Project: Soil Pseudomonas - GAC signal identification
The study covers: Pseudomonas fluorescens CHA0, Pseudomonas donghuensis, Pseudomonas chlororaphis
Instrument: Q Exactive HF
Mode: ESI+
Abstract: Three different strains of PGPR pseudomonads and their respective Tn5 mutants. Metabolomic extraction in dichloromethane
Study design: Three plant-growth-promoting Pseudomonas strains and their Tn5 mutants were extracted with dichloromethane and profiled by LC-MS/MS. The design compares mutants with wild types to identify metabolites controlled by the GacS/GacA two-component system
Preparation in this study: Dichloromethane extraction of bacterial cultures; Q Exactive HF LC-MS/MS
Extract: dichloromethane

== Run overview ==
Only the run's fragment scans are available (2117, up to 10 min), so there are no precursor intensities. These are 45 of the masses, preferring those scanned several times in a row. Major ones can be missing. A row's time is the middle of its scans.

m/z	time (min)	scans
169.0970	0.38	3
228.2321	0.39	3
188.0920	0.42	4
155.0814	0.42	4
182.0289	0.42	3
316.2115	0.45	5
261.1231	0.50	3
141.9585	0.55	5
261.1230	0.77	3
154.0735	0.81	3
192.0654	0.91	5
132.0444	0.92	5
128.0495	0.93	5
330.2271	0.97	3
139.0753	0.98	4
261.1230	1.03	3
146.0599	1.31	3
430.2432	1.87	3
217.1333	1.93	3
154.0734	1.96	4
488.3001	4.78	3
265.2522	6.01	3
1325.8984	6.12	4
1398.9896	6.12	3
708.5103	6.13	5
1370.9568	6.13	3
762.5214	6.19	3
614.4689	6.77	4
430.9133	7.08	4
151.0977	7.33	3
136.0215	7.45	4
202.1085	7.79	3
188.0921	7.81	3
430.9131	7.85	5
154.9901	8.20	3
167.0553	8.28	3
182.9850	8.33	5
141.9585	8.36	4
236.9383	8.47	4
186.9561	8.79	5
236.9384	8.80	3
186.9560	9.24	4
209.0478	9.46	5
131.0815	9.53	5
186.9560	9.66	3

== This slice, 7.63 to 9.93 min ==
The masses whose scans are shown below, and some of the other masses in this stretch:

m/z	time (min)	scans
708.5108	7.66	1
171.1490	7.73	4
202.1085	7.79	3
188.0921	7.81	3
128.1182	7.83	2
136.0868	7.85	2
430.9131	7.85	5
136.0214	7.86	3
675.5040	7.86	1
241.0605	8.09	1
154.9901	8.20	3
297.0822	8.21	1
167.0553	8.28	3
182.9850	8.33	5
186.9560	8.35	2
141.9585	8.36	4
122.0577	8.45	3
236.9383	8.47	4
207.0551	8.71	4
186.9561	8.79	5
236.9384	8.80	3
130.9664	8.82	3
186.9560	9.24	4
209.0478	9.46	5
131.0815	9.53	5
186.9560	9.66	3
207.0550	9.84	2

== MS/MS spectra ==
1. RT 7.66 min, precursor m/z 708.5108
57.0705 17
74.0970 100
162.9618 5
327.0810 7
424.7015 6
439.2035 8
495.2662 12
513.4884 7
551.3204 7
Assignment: Small ions: 74.0970 C4H12N+. Candidate ion formulas, none certain: C44H71NO4P+ 0.15. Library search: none.

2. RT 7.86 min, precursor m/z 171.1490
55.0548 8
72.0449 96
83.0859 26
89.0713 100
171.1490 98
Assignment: Likely formula C9H18N2O ([M+H]+, ion C9H19N2O+).
Peak formulas, by exact mass:
m/z 171.1490 precursor
m/z 89.0713 C3H9N2O+ (C6H10 lost)
m/z 83.0859 C6H11+ (C3H8N2O lost)
m/z 72.0449 C3H6NO+ (C6H13N lost)
m/z 55.0548 C4H7+ (C5H12N2O lost)
Chance of each structure for C9H18N2O [M+H]+:
3-Cyclohexyl-1,1-dimethylurea, CN(C)C(=O)NC1CCCCC1 (28%)
not listed (72%)

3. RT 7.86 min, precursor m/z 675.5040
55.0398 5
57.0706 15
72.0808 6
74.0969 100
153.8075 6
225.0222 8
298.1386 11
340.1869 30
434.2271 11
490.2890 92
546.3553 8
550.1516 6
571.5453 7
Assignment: Small ions: 74.0969 C4H12N+, 72.0808 C4H10N+. Formula: undetermined. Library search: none.

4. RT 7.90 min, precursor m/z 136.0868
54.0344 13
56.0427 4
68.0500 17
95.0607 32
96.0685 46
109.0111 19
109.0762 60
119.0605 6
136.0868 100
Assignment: Composition C7H10N3+; not identified further.
Peak formulas, by exact mass:
m/z 136.0868 precursor
m/z 119.0605 C7H7N2+ (NH3 lost)
m/z 109.0762 C6H9N2+ (HCN lost)
m/z 95.0607 C5H7N2+ (C2H3N lost)
m/z 68.0500 C4H6N+ (C3H4N2 lost)
m/z 54.0344 C3H4N+ (C4H6N2 lost)

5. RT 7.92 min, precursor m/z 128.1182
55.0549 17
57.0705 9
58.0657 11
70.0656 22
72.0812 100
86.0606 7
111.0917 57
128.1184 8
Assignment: Likely formula C6H13N3 ([M+H]+, ion C6H14N3+).
Peak formulas, by exact mass:
m/z 128.1184 precursor
m/z 111.0917 C6H11N2+ (NH3 lost)
m/z 72.0812 C4H10N+ (C2H4N2 lost)
m/z 70.0656 C4H8N+ (C2H6N2 lost)
m/z 58.0657 C3H8N+ (C3H6N2 lost)
m/z 57.0705 C4H9+ (C2H5N3 lost)
m/z 55.0549 C4H7+ (C2H7N3 lost)

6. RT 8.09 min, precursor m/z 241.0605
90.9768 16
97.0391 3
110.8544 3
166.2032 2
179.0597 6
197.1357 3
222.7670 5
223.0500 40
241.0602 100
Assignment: Likely formula C13H8N2O3 ([M+H]+, ion C13H9N2O3+).
Peak formulas, by exact mass:
m/z 241.0602 precursor
m/z 223.0500 C13H7N2O2+ (H2O lost)
m/z 179.0597 C12H7N2+ (CH2O3 lost)
Chance of each structure for C13H8N2O3 [M+H]+:
11-oxopyrrolo[2,1-c][1,4]benzodiazepine-7-carboxylic acid, O=C(O)c1ccn2c(=O)c3ccccc3ncc12 (13%)
6-hydroxyphenazine-1-carboxylic acid, O=C(O)c1cccc2nc3c(O)cccc3nc12 (8%)
9-hydroxyphenazine-1-carboxylic acid, O=C(O)c1cccc2nc3cccc(O)c3nc12 (3%)
not listed (76%)

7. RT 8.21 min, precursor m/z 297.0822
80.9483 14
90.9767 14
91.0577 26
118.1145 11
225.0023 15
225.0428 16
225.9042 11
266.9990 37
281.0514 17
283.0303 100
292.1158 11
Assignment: Likely iron adduct ion: FeC10H25O4S+.

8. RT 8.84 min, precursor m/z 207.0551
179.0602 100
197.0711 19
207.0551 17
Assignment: [M+H-H2O]+ of C13H8N2O2, probably phenazine-1-carboxylic acid, O=C(O)c1cccc2nc3ccccc3nc12.
Peak formulas, by exact mass:
m/z 207.0551 precursor
m/z 179.0602 C12H7N2+ (CO lost)
Chance of each structure for C13H8N2O2 [M+H-H2O]+:
phenazine-1-carboxylic acid, O=C(O)c1cccc2nc3ccccc3nc12 (80%)
phenazin-1-yl formate, O=COc1cccc2nc3ccccc3nc12 (4%)
not listed (16%)

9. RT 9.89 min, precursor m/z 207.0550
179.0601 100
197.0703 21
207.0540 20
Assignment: Composition C13H7N2O+; not identified further.
Peak formulas, by exact mass:
m/z 207.0540 precursor
m/z 179.0601 C12H7N2+ (CO lost)

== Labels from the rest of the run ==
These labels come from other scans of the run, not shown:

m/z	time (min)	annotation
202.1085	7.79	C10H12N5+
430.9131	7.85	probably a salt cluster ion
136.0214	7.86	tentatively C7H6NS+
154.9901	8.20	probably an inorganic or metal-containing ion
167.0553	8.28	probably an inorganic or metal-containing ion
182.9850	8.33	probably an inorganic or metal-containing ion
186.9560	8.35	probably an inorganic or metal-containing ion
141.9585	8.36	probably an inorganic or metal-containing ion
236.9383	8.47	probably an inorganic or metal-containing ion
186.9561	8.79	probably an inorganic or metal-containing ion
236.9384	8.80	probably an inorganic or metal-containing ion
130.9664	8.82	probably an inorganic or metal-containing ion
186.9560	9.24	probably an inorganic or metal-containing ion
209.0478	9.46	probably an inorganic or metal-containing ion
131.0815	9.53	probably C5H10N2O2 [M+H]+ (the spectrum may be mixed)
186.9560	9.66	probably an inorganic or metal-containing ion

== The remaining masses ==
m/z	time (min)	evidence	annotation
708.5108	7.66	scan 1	unknown
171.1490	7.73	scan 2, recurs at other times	probably C9H18N2O [M+H]+ (perhaps background, or a peak's tail)
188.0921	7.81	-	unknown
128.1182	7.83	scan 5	probably C6H13N3 [M+H]+
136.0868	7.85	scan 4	C7H10N3+
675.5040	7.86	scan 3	unknown
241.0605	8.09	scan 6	probably C13H8N2O3 [M+H]+
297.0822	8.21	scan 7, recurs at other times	probably an iron adduct ion (perhaps background, or a peak's tail)
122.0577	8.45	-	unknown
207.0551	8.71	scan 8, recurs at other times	likely phenazine-1-carboxylic acid, C13H8N2O2 [M+H-H2O]+ (perhaps background, or a peak's tail)
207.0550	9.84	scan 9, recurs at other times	C13H7N2O+ (perhaps background, or a peak's tail)